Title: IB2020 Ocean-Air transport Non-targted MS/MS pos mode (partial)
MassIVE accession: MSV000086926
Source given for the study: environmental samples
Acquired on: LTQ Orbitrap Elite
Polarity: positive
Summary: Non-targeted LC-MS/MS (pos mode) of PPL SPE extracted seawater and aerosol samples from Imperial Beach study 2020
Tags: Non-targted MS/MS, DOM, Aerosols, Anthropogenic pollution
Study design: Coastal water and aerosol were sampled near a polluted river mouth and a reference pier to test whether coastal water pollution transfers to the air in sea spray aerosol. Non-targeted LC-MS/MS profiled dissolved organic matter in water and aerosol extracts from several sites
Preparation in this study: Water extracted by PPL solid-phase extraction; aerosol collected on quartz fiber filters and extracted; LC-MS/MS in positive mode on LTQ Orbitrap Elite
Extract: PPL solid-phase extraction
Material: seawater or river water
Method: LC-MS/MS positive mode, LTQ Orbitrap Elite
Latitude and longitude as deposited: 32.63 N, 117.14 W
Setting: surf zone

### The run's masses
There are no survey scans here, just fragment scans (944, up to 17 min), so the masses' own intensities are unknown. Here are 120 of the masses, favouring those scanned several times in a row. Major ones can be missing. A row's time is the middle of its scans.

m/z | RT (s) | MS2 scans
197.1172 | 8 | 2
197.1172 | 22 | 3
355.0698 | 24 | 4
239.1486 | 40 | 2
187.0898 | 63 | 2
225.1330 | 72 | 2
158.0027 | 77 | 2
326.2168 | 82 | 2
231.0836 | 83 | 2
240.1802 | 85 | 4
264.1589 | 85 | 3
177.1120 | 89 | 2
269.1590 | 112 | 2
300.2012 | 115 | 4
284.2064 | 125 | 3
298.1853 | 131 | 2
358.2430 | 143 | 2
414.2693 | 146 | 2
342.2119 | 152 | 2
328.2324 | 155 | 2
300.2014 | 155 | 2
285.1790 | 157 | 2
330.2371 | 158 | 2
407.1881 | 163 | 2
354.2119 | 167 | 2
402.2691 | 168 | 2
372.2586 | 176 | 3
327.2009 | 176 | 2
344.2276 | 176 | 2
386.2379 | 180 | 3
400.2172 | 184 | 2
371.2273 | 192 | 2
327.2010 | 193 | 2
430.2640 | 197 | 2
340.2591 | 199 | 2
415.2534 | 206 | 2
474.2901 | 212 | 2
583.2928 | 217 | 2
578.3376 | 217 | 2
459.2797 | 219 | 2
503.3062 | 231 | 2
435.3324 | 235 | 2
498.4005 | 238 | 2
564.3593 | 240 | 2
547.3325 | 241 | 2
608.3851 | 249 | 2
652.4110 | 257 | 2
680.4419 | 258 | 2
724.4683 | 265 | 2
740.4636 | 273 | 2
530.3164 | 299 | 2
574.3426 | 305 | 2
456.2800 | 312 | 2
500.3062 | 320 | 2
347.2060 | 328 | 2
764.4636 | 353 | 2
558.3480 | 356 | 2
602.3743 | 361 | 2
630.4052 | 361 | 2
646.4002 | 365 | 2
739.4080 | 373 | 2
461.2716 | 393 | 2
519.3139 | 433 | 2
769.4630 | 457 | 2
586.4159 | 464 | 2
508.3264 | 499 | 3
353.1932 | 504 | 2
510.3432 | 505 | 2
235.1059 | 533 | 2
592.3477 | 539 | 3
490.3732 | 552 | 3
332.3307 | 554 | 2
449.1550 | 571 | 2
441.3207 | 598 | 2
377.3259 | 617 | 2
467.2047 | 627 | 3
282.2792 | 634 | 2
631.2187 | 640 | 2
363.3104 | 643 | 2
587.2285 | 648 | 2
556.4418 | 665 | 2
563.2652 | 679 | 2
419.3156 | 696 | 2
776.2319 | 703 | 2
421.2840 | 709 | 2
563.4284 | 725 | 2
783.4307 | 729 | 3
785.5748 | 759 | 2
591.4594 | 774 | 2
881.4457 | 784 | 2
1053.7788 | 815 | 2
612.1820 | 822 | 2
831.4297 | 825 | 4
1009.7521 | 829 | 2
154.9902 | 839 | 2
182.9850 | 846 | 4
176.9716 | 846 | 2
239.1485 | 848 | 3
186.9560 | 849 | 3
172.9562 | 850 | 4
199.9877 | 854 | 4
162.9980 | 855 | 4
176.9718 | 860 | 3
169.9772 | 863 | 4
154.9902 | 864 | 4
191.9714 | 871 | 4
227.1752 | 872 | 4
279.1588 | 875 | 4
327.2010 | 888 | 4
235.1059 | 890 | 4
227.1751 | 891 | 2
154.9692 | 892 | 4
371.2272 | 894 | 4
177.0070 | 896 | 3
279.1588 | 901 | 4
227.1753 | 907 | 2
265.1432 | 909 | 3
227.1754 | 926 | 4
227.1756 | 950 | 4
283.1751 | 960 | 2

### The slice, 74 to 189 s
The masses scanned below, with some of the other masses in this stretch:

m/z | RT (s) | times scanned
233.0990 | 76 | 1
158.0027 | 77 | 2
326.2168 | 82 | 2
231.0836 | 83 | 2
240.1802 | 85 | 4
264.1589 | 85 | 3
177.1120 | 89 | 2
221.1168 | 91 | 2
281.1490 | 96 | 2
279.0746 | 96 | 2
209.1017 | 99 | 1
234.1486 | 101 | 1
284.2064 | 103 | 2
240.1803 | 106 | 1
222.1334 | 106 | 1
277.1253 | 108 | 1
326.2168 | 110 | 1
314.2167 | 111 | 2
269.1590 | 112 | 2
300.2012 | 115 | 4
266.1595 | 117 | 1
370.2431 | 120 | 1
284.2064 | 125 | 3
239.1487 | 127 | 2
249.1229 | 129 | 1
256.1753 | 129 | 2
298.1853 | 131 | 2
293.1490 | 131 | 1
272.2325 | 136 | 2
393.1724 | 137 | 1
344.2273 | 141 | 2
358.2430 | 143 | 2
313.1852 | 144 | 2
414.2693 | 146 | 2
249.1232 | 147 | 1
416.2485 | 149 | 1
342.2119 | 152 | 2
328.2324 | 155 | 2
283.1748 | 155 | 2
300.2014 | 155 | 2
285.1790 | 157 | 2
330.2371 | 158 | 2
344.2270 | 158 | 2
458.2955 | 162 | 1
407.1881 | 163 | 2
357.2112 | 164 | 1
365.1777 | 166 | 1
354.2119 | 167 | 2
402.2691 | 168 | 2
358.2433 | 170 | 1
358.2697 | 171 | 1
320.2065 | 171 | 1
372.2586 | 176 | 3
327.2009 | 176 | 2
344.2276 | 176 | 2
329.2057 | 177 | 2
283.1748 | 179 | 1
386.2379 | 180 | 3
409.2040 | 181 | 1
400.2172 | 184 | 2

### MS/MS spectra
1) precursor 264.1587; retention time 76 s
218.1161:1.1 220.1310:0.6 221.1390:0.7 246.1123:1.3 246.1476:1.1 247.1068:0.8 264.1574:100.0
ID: Best ion formula, uncertain: C15H22NO3+. Confidence 0.61.
Peak formulas, by exact mass:
- 218.1161 C13H16NO2+ (loss of C2H6O)
- 246.1476 C15H20NO2+ (loss of H2O)
- 264.1574 precursor

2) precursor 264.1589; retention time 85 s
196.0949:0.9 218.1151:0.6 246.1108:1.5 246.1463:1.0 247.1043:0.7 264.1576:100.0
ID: The ion is C15H22NO3+. A better scan would help confirm this.

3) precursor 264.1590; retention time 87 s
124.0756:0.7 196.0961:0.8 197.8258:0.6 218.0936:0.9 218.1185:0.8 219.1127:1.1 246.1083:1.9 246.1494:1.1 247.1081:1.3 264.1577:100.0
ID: The ion is C15H22NO3+. A better scan would help confirm this.

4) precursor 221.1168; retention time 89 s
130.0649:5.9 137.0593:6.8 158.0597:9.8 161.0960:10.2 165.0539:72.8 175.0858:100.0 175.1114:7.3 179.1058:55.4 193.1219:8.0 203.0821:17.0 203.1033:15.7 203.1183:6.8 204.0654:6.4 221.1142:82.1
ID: Best ion formula, uncertain: C13H17O3+. Confidence 0.70.
Peak formulas, by exact mass:
- 137.0593 C8H9O2+ (loss of C5H8O)
- 161.0960 C11H13O+ (loss of C2H4O2)
- 165.0539 C9H9O3+ (loss of C4H8)
- 175.1114 C12H15O+ (loss of CH2O2)
- 179.1058 C11H15O2+ (loss of C2H2O)
- 193.1219 C12H17O2+ (loss of CO)
- 221.1142 precursor

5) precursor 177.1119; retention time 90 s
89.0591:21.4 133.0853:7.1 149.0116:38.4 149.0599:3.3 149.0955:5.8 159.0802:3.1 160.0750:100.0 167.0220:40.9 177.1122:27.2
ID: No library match. No confident formula. Small ions: 133.0853 C6H13O3+, 89.0591 C4H9O2+.

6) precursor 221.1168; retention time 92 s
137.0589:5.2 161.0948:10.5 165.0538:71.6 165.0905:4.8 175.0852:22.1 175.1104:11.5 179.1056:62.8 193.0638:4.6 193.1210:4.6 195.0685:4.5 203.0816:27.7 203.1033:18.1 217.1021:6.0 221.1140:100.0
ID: The ion is C13H17O3+. Possibly formed in the source. Confidence 1.00.
Peak formulas, by exact mass:
- 137.0589 C8H9O2+ (loss of C5H8O)
- 161.0948 C11H13O+ (loss of C2H4O2)
- 165.0538 C9H9O3+ (loss of C4H8)
- 165.0905 C10H13O2+ (loss of C3H4O)
- 175.1104 C12H15O+ (loss of CH2O2)
- 179.1056 C11H15O2+ (loss of C2H2O)
- 193.1210 C12H17O2+ (loss of CO)
- 221.1140 precursor

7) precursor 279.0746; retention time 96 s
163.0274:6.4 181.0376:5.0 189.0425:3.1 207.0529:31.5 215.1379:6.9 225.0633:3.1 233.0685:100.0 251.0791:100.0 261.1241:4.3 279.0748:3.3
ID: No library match. No confident formula. Mass differences fit CO to 251.0791, CH2O2 to 233.0685.

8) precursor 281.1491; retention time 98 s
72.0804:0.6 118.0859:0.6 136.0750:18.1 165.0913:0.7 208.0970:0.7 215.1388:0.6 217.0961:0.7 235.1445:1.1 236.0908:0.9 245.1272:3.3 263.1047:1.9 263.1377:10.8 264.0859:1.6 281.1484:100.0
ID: Likely formula C14H20N2O4 ([M+H]+, ion C14H21N2O4+). Confidence 0.78. Likely class: Carboxylic acids and derivatives.
Peak formulas, by exact mass:
- 136.0750 C8H10NO+
- 236.0908 C12H14NO4+ (loss of C2H7N)
- 245.1272 C14H17N2O2+ (loss of 2 H2O)
- 263.1377 C14H19N2O3+ (loss of H2O)
- 281.1484 precursor
Candidates for C14H20N2O4 [M+H]+, with the chance of each:
- 5% 2-(5-aminopentanoylamino)-3-(4-hydroxyphenyl)propanoic acid, NCCCCC(=O)NC(Cc1ccc(O)cc1)C(=O)O
- 5% Tyrosyl-Valine, CC(C)C(NC(=O)C(N)Cc1ccc(O)cc1)C(=O)O
- 90% none of these

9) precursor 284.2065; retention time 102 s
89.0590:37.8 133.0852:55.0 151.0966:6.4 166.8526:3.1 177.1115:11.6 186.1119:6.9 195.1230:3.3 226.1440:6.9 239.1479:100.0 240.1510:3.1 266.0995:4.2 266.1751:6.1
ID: Tentatively 3,6,9,12,15-Pentaoxaheptadecan-1-ol, CCOCCOCCOCCOCCOCCO (C12H26O6, [M+NH4]+). Confidence 0.53. Likely class: Organooxygen compounds.
Peak formulas, by exact mass:
- 89.0590 C4H9O2+
- 133.0852 C6H13O3+
- 151.0966 C6H15O4+
- 186.1119 C9H16NO3+
- 239.1479 C10H23O6+ (loss of C2H7N)
Candidates for C12H26O6 [M+NH4]+, with the chance of each:
- 53% 3,6,9,12,15-Pentaoxaheptadecan-1-ol, CCOCCOCCOCCOCCOCCO
- 47% none of these

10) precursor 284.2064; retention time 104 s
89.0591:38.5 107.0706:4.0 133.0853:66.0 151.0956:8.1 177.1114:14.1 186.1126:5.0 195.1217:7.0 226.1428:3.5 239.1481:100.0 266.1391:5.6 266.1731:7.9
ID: Tentatively 3,6,9,12,15-Pentaoxaheptadecan-1-ol, CCOCCOCCOCCOCCOCCO (C12H26O6, [M+NH4]+). Confidence 0.53. Likely class: Organooxygen compounds.
Peak formulas, by exact mass:
- 89.0591 C4H9O2+
- 133.0853 C6H13O3+
- 151.0956 C6H15O4+
- 195.1217 C8H19O5+ (loss of C4H11NO)
- 239.1481 C10H23O6+ (loss of C2H7N)
Candidates for C12H26O6 [M+NH4]+, with the chance of each:
- 53% 3,6,9,12,15-Pentaoxaheptadecan-1-ol, CCOCCOCCOCCOCCOCCO
- 47% none of these

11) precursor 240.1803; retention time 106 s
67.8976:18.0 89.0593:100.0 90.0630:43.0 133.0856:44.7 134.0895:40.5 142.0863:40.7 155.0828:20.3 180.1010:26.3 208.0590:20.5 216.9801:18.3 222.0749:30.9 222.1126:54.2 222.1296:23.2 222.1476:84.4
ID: The ion is C10H26NO5+. A better scan would help confirm this.

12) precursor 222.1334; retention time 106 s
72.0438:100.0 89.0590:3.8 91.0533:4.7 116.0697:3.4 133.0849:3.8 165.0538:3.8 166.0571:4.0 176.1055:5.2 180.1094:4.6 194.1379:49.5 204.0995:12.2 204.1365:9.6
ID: Likely N-[2-[2-[2-(2-hydroxyethoxy)ethoxy]ethoxy]ethyl]formamide, O=CNCCOCCOCCOCCO (C9H19NO5, [M+H]+). Confidence 0.72.
Peak formulas, by exact mass:
- 72.0438 C3H6NO+
- 91.0533 C7H7+
- 194.1379 C8H20NO4+ (loss of CO)
Candidates for C9H19NO5 [M+H]+, with the chance of each:
- 72% N-[2-[2-[2-(2-hydroxyethoxy)ethoxy]ethoxy]ethyl]formamide, O=CNCCOCCOCCOCCO
- 28% none of these

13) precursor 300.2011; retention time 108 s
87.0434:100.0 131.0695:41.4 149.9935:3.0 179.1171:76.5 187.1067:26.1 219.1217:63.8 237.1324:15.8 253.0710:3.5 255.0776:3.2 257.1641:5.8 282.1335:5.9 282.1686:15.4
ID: Tentatively Hexaethylene glycol, OCCOCCOCCOCCOCCOCCO (C12H26O7, [M+NH4]+). Confidence 0.57.
Peak formulas, by exact mass:
- 87.0434 C4H7O2+
- 131.0695 C6H11O3+
- 219.1217 C10H19O5+
- 237.1324 C10H21O6+
Candidates for C12H26O7 [M+NH4]+, with the chance of each:
- 57% Hexaethylene glycol, OCCOCCOCCOCCOCCOCCO
- 43% none of these

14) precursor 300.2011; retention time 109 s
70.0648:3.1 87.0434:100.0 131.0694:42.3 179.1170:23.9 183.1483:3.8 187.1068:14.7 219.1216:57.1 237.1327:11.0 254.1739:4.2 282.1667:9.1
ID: Tentatively Hexaethylene glycol, OCCOCCOCCOCCOCCOCCO (C12H26O7, [M+NH4]+). Confidence 0.59.
Peak formulas, by exact mass:
- 87.0434 C4H7O2+
- 131.0694 C6H11O3+
- 219.1216 C10H19O5+
- 237.1327 C10H21O6+
Candidates for C12H26O7 [M+NH4]+, with the chance of each:
- 59% Hexaethylene glycol, OCCOCCOCCOCCOCCOCCO
- 41% none of these

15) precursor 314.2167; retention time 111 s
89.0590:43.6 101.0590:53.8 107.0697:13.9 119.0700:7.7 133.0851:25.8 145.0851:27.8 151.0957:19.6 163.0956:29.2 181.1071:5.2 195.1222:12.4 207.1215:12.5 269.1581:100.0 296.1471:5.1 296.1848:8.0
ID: Likely formula C13H28O7 ([M+NH4]+, ion C13H32NO7+). Confidence 0.85.
Peak formulas, by exact mass:
- 89.0590 C4H9O2+
- 101.0590 C5H9O2+
- 107.0697 C4H11O3+
- 119.0700 C5H11O3+
- 133.0851 C6H13O3+
- 145.0851 C7H13O3+
- 151.0957 C6H15O4+
- 163.0956 C7H15O4+
- 181.1071 C7H17O5+
- 195.1222 C8H19O5+
- 269.1581 C11H25O7+ (loss of C2H7N)

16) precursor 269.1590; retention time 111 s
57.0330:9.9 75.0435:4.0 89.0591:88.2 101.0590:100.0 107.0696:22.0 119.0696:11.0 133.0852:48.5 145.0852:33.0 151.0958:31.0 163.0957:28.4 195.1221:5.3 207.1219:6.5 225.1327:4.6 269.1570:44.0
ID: Likely formula C11H24O7 ([M+H]+, ion C11H25O7+). Confidence 0.99. Likely class: Glycerolipids.
Peak formulas, by exact mass:
- 57.0330 C3H5O+
- 89.0591 C4H9O2+
- 101.0590 C5H9O2+
- 107.0696 C4H11O3+
- 119.0696 C5H11O3+
- 133.0852 C6H13O3+
- 145.0852 C7H13O3+
- 151.0958 C6H15O4+
- 163.0957 C7H15O4+
- 195.1221 C8H19O5+ (loss of C3H6O2)
- 207.1219 C9H19O5+ (loss of C2H6O2)
- 225.1327 C9H21O6+ (loss of C2H4O)
- 269.1570 precursor
Candidates for C11H24O7 [M+H]+, with the chance of each:
- 15% 1,3-bis[2-(2-hydroxyethoxy)ethoxy]propan-2-ol, OCCOCCOCC(O)COCCOCCO
- 8% OCCOCCOCCOCC(O)COCCO (in silico)
- 8% OCCOCCOCCOCCOCC(O)CO
- 4% 2-[2-[1,3-bis(2-hydroxyethoxy)propan-2-yloxy]ethoxy]ethanol, OCCOCCOC(COCCO)COCCO
- 65% none of these

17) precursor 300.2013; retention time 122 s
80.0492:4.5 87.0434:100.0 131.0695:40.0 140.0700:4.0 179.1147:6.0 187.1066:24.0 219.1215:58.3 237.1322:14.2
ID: Tentatively Hexaethylene glycol, OCCOCCOCCOCCOCCOCCO (C12H26O7, [M+NH4]+). Confidence 0.59.
Peak formulas, by exact mass:
- 87.0434 C4H7O2+
- 131.0695 C6H11O3+
- 219.1215 C10H19O5+
- 237.1322 C10H21O6+
Candidates for C12H26O7 [M+NH4]+, with the chance of each:
- 59% Hexaethylene glycol, OCCOCCOCCOCCOCCOCCO
- 41% none of these

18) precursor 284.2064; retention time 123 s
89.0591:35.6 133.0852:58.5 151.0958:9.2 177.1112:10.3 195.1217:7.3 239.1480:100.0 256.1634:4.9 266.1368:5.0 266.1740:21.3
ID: Tentatively 3,6,9,12,15-Pentaoxaheptadecan-1-ol, CCOCCOCCOCCOCCOCCO (C12H26O6, [M+NH4]+). Confidence 0.53. Likely class: Organooxygen compounds.
Peak formulas, by exact mass:
- 89.0591 C4H9O2+
- 133.0852 C6H13O3+
- 151.0958 C6H15O4+
- 195.1217 C8H19O5+ (loss of C4H11NO)
- 239.1480 C10H23O6+ (loss of C2H7N)
Candidates for C12H26O6 [M+NH4]+, with the chance of each:
- 53% 3,6,9,12,15-Pentaoxaheptadecan-1-ol, CCOCCOCCOCCOCCOCCO
- 47% none of these

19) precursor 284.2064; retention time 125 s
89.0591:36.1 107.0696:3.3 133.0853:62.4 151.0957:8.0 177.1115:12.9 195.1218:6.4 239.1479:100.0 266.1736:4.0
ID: Tentatively 3,6,9,12,15-Pentaoxaheptadecan-1-ol, CCOCCOCCOCCOCCOCCO (C12H26O6, [M+NH4]+). Confidence 0.54.
Peak formulas, by exact mass:
- 89.0591 C4H9O2+
- 133.0853 C6H13O3+
- 151.0957 C6H15O4+
- 195.1218 C8H19O5+ (loss of C4H11NO)
- 239.1479 C10H23O6+ (loss of C2H7N)
Candidates for C12H26O6 [M+NH4]+, with the chance of each:
- 54% 3,6,9,12,15-Pentaoxaheptadecan-1-ol, CCOCCOCCOCCOCCOCCO
- 46% none of these

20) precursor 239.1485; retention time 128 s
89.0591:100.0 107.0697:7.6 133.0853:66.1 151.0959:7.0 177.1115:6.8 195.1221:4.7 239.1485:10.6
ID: The ion is C10H23O6+. Confidence 1.00. Likely class: Organooxygen compounds.
Peak formulas, by exact mass:
- 89.0591 C4H9O2+
- 107.0697 C4H11O3+
- 133.0853 C6H13O3+
- 151.0959 C6H15O4+ (loss of C4H8O2)
- 177.1115 C8H17O4+ (loss of C2H6O2)
- 195.1221 C8H19O5+ (loss of C2H4O)
- 239.1485 precursor

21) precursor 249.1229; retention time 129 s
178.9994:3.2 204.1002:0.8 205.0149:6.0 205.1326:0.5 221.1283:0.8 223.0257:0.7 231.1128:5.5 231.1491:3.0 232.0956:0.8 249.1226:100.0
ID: Best ion formula, uncertain: C13H17N2O3+.

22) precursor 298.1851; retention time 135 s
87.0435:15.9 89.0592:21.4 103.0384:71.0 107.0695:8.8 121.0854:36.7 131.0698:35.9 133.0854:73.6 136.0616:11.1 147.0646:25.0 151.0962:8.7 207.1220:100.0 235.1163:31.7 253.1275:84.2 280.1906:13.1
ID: Likely formula C12H24O7 ([M+NH4]+, ion C12H28NO7+). Confidence 0.96. Likely class: Carboxylic acids and derivatives.
Peak formulas, by exact mass:
- 87.0435 C4H7O2+
- 89.0592 C4H9O2+
- 103.0384 C4H7O3+
- 107.0695 C4H11O3+
- 121.0854 C5H13O3+
- 131.0698 C6H11O3+
- 133.0854 C6H13O3+
- 147.0646 C6H11O4+
- 151.0962 C6H15O4+
- 207.1220 C9H19O5+ (loss of C3H9NO2)
- 235.1163 C10H19O6+
- 253.1275 C10H21O7+ (loss of C2H7N)
Candidates for C12H24O7 [M+NH4]+, with the chance of each:
- 48% CCOC(=O)COCCOCCOCCOCCO
- 52% none of these

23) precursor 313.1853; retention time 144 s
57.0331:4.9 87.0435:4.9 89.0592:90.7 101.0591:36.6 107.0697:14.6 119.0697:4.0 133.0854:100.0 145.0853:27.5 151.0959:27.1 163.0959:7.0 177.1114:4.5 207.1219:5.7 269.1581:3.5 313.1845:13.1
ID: Likely formula C13H28O8 ([M+H]+, ion C13H29O8+). Confidence 0.97. Likely class: Glycerolipids.
Peak formulas, by exact mass:
- 57.0331 C3H5O+
- 87.0435 C4H7O2+
- 89.0592 C4H9O2+
- 101.0591 C5H9O2+
- 107.0697 C4H11O3+
- 119.0697 C5H11O3+
- 133.0854 C6H13O3+
- 145.0853 C7H13O3+
- 151.0959 C6H15O4+
- 163.0959 C7H15O4+
- 177.1114 C8H17O4+
- 207.1219 C9H19O5+
- 313.1845 precursor
Candidates for C13H28O8 [M+H]+, with the chance of each:
- 13% OCCOCCOCCOCC(O)COCCOCCO (in silico)
- 8% OCCOCCOCCOCC(CO)OCCOCCO
- 4% OCCOCCOCC(COCCO)OCCOCCO
- 3% pentaerythritol ethoxylate (3/4 EO/OH), OCCOCC(COCCO)(COCCO)COCCO
- 72% none of these

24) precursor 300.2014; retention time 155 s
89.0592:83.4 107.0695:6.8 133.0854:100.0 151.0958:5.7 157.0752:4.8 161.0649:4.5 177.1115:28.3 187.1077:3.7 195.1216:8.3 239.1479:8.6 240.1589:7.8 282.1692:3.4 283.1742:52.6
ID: Best structure, with high confidence: Hexaethylene glycol, OCCOCCOCCOCCOCCOCCO (C12H26O7, [M+NH4]+). Confidence 0.93.
Peak formulas, by exact mass:
- 89.0592 C4H9O2+
- 107.0695 C4H11O3+
- 133.0854 C6H13O3+
- 151.0958 C6H15O4+
- 195.1216 C8H19O5+
- 239.1479 C10H23O6+ (loss of C2H7NO)
- 283.1742 C12H27O7+ (loss of NH3)
Candidates for C12H26O7 [M+NH4]+, with the chance of each:
- 93% Hexaethylene glycol, OCCOCCOCCOCCOCCOCCO
- 7% none of these

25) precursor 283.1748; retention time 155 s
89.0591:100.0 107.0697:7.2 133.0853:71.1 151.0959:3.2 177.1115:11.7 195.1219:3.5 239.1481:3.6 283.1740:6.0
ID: Comes out with scan 24, and the two masses fit one molecule, C12H26O7, as [M+NH4]+ there and [M+H]+ here. Level 2: Hexaethylene glycol | C12H26O7 | [M+H]+ | C(COCCOCCOCCOCCO)OCCO.
Peak formulas, by exact mass:
- 89.0591 C4H9O2+
- 133.0853 C6H13O3+
- 151.0959 C6H15O4+
- 177.1115 C8H17O4+
- 195.1219 C8H19O5+ (loss of C4H8O2)
- 239.1481 C10H23O6+ (loss of C2H4O)
- 283.1740 precursor

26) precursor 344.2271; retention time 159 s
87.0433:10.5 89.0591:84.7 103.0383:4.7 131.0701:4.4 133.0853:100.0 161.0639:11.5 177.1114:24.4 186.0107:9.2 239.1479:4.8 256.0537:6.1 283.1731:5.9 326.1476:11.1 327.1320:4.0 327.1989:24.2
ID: Best structure, with high confidence: heptaethylene glycol, OCCOCCOCCOCCOCCOCCOCCO (C14H30O8, [M+NH4]+). Confidence 0.92. Likely class: Organooxygen compounds.
Peak formulas, by exact mass:
- 87.0433 C4H7O2+
- 89.0591 C4H9O2+
- 103.0383 C4H7O3+
- 131.0701 C6H11O3+
- 133.0853 C6H13O3+
- 177.1114 C8H17O4+
- 239.1479 C10H23O6+
- 283.1731 C12H27O7+ (loss of C2H7NO)
- 327.1989 C14H31O8+ (loss of NH3)
Candidates for C14H30O8 [M+NH4]+, with the chance of each:
- 92% heptaethylene glycol, OCCOCCOCCOCCOCCOCCOCCO
- 8% none of these

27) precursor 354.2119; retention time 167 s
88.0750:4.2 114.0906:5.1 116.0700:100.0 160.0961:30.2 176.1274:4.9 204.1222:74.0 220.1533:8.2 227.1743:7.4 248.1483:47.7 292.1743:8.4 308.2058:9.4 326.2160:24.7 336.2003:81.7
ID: Likely formula C15H31NO8 ([M+H]+, ion C15H32NO8+). Confidence 0.96.
Peak formulas, by exact mass:
- 88.0750 C4H10NO+
- 114.0906 C6H12NO+
- 116.0700 C5H10NO2+
- 160.0961 C7H14NO3+
- 176.1274 C8H18NO3+
- 204.1222 C9H18NO4+
- 220.1533 C10H22NO4+
- 248.1483 C11H22NO5+
- 292.1743 C13H26NO6+ (loss of C2H6O2)
- 308.2058 C14H30NO6+ (loss of CH2O2)
- 326.2160 C14H32NO7+ (loss of CO)
- 336.2003 C15H30NO7+ (loss of H2O)

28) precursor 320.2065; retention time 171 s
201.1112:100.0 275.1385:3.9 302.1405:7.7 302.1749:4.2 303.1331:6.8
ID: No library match. Candidate ion formulas, none certain: C15H30NO6+, score 0.45.

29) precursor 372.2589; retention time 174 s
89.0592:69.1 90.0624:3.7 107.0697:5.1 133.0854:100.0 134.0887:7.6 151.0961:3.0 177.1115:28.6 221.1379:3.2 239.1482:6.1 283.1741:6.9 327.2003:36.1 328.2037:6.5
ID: Likely formula C16H34O8 ([M+NH4]+, ion C16H38NO8+). Confidence 0.98. Likely class: Organooxygen compounds.
Peak formulas, by exact mass:
- 89.0592 C4H9O2+
- 107.0697 C4H11O3+
- 133.0854 C6H13O3+
- 177.1115 C8H17O4+
- 239.1482 C10H23O6+
- 283.1741 C12H27O7+ (loss of C4H11NO)
- 327.2003 C14H31O8+ (loss of C2H7N)

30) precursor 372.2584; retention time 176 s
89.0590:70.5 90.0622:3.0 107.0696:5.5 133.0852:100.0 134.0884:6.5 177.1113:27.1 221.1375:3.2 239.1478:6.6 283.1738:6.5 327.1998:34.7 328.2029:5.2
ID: Likely formula C16H34O8 ([M+NH4]+, ion C16H38NO8+). Confidence 0.98. Likely class: Organooxygen compounds.
Peak formulas, by exact mass:
- 89.0590 C4H9O2+
- 107.0696 C4H11O3+
- 133.0852 C6H13O3+
- 177.1113 C8H17O4+
- 239.1478 C10H23O6+
- 283.1738 C12H27O7+ (loss of C4H11NO)
- 327.1998 C14H31O8+ (loss of C2H7N)

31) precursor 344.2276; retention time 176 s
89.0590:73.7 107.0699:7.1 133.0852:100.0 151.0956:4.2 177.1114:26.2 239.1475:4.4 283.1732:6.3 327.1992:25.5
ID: Best structure, with high confidence: heptaethylene glycol, OCCOCCOCCOCCOCCOCCOCCO (C14H30O8, [M+NH4]+). Confidence 0.95. Likely class: Organooxygen compounds.
Peak formulas, by exact mass:
- 89.0590 C4H9O2+
- 107.0699 C4H11O3+
- 133.0852 C6H13O3+
- 151.0956 C6H15O4+
- 177.1114 C8H17O4+
- 239.1475 C10H23O6+
- 283.1732 C12H27O7+ (loss of C2H7NO)
- 327.1992 C14H31O8+ (loss of NH3)
Candidates for C14H30O8 [M+NH4]+, with the chance of each:
- 95% heptaethylene glycol, OCCOCCOCCOCCOCCOCCOCCO
- 5% none of these

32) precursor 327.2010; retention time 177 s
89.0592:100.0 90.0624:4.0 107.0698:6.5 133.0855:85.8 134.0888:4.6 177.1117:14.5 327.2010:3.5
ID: Comes out with scan 31, and together they fit one molecule, C14H30O8, as [M+NH4]+ there and [M+H]+ here. So this ion is probably C14H31O8+.
Peak formulas, by exact mass:
- 89.0592 C4H9O2+
- 107.0698 C4H11O3+
- 133.0855 C6H13O3+
- 177.1117 C8H17O4+
- 327.2010 precursor

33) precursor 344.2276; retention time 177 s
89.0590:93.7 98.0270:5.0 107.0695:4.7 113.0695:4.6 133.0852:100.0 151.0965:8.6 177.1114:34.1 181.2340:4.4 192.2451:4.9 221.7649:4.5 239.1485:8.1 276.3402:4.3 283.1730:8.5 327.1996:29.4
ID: Best structure, with high confidence: heptaethylene glycol, OCCOCCOCCOCCOCCOCCOCCO (C14H30O8, [M+NH4]+). Confidence 0.94. Likely class: Organooxygen compounds.
Peak formulas, by exact mass:
- 89.0590 C4H9O2+
- 107.0695 C4H11O3+
- 133.0852 C6H13O3+
- 151.0965 C6H15O4+
- 177.1114 C8H17O4+
- 239.1485 C10H23O6+
- 283.1730 C12H27O7+ (loss of C2H7NO)
- 327.1996 C14H31O8+ (loss of NH3)
Candidates for C14H30O8 [M+NH4]+, with the chance of each:
- 94% heptaethylene glycol, OCCOCCOCCOCCOCCOCCOCCO
- 6% none of these

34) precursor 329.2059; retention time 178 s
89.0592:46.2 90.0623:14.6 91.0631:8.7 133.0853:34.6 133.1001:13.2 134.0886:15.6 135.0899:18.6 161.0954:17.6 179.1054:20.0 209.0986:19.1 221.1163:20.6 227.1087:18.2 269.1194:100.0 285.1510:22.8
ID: Best ion formula, uncertain: C16H29N2O5+. A better scan would help confirm this.

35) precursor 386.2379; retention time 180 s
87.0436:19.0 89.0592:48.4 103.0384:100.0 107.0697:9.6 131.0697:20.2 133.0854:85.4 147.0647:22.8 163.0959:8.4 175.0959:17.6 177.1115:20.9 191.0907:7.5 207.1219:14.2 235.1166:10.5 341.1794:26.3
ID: Likely formula C16H32O9 ([M+NH4]+, ion C16H36NO9+). Confidence 0.97.
Peak formulas, by exact mass:
- 87.0436 C4H7O2+
- 89.0592 C4H9O2+
- 103.0384 C4H7O3+
- 107.0697 C4H11O3+
- 131.0697 C6H11O3+
- 133.0854 C6H13O3+
- 147.0647 C6H11O4+
- 163.0959 C7H15O4+
- 175.0959 C8H15O4+
- 177.1115 C8H17O4+
- 191.0907 C8H15O5+
- 207.1219 C9H19O5+
- 341.1794 C14H29O9+ (loss of C2H7N)
Candidates for C16H32O9 [M+NH4]+, with the chance of each:
- 14% CCOC(=O)COCCOCCOCCOCCOCCOCCO
- 86% none of these

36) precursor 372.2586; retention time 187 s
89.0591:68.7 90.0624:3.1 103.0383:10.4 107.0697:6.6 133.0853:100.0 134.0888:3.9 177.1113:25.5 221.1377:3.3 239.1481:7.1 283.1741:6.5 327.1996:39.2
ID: Likely formula C16H34O8 ([M+NH4]+, ion C16H38NO8+). Confidence 0.86. Likely class: Organooxygen compounds.
Peak formulas, by exact mass:
- 89.0591 C4H9O2+
- 103.0383 C4H7O3+
- 107.0697 C4H11O3+
- 133.0853 C6H13O3+
- 177.1113 C8H17O4+
- 239.1481 C10H23O6+
- 283.1741 C12H27O7+ (loss of C4H11NO)
- 327.1996 C14H31O8+ (loss of C2H7N)

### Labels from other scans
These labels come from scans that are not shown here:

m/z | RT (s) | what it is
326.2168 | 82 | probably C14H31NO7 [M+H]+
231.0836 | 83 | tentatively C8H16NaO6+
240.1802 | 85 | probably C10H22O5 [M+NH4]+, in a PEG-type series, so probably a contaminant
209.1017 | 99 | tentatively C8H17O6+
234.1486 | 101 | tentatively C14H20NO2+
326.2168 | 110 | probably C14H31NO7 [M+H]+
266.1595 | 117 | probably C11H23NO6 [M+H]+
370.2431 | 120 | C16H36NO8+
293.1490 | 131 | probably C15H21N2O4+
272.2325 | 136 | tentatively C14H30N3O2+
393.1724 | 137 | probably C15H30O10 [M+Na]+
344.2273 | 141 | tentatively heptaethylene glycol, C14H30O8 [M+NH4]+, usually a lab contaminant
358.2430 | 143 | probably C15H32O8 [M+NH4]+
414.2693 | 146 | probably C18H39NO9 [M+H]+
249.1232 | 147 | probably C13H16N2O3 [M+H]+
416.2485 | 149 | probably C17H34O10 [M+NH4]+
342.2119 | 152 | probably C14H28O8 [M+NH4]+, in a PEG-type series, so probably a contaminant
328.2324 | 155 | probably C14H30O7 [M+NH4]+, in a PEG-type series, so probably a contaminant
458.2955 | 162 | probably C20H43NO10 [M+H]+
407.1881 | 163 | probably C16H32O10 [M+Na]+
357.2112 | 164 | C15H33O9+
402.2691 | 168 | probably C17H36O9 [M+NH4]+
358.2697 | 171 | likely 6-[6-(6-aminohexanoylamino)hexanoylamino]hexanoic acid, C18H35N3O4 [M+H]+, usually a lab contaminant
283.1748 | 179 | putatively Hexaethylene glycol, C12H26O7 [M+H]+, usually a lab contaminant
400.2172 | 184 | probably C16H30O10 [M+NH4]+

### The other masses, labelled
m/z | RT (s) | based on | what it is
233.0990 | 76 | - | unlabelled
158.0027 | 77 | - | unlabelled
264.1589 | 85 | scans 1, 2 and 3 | tentatively C15H22NO3+
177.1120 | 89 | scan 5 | unlabelled
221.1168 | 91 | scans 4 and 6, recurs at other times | tentatively C13H17O3+ (perhaps background, or a peak's tail)
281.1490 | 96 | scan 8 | probably C14H20N2O4 [M+H]+
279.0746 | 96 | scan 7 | unlabelled
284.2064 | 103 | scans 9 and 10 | tentatively 3,6,9,12,15-Pentaoxaheptadecan-1-ol, C12H26O6 [M+NH4]+, usually a lab contaminant
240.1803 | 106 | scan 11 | probably C10H26NO5+, in a PEG-type series, so probably a contaminant
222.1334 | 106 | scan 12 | likely N-[2-[2-[2-(2-hydroxyethoxy)ethoxy]ethoxy]ethyl]formamide, C9H19NO5 [M+H]+, usually a lab contaminant
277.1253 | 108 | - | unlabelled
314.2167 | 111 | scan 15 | probably C13H28O7 [M+NH4]+
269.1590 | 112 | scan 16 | probably C11H24O7 [M+H]+
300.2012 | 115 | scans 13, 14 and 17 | tentatively Hexaethylene glycol, C12H26O7 [M+NH4]+, usually a lab contaminant
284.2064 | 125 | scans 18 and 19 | tentatively 3,6,9,12,15-Pentaoxaheptadecan-1-ol, C12H26O6 [M+NH4]+, usually a lab contaminant
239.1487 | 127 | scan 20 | C10H23O6+, in a PEG-type series, so probably a contaminant
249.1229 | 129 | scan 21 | tentatively C13H17N2O3+
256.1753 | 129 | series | probably a PEG-type polymer or detergent, in a series 44.026 Da apart in neutral mass
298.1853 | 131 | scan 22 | probably C12H24O7 [M+NH4]+, in a PEG-type series, so probably a contaminant
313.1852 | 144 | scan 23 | probably C13H28O8 [M+H]+
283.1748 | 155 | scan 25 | putatively Hexaethylene glycol, C12H26O7 [M+H]+, usually a lab contaminant
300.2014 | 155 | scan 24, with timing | probably [M+NH4]+ of the molecule that gives 283.1748 (putatively Hexaethylene glycol), usually a lab contaminant
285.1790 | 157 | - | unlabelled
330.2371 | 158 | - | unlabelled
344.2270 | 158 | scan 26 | heptaethylene glycol, C14H30O8 [M+NH4]+, usually a lab contaminant
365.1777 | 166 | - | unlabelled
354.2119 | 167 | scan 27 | probably C15H31NO8 [M+H]+
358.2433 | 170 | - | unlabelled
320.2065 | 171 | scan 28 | unlabelled
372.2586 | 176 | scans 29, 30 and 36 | probably C16H34O8 [M+NH4]+, in a PEG-type series, so probably a contaminant
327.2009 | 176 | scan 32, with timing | probably [M+H]+ of the molecule that gives 344.2276 (heptaethylene glycol), usually a lab contaminant
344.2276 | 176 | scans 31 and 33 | heptaethylene glycol, C14H30O8 [M+NH4]+, usually a lab contaminant
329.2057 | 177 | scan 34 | tentatively C16H29N2O5+
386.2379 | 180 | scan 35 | probably C16H32O9 [M+NH4]+, in a PEG-type series, so probably a contaminant
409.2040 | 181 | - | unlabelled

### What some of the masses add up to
- At 155 s, 2 masses probably come from one molecule, putatively Hexaethylene glycol (C12H26O7), usually a lab contaminant: 283.1748 [M+H]+ and 300.2014 [M+NH4]+.
- At 176 s, 2 masses probably come from one molecule, heptaethylene glycol (C14H30O8), usually a lab contaminant: 344.2276 [M+NH4]+ and 327.2009 [M+H]+.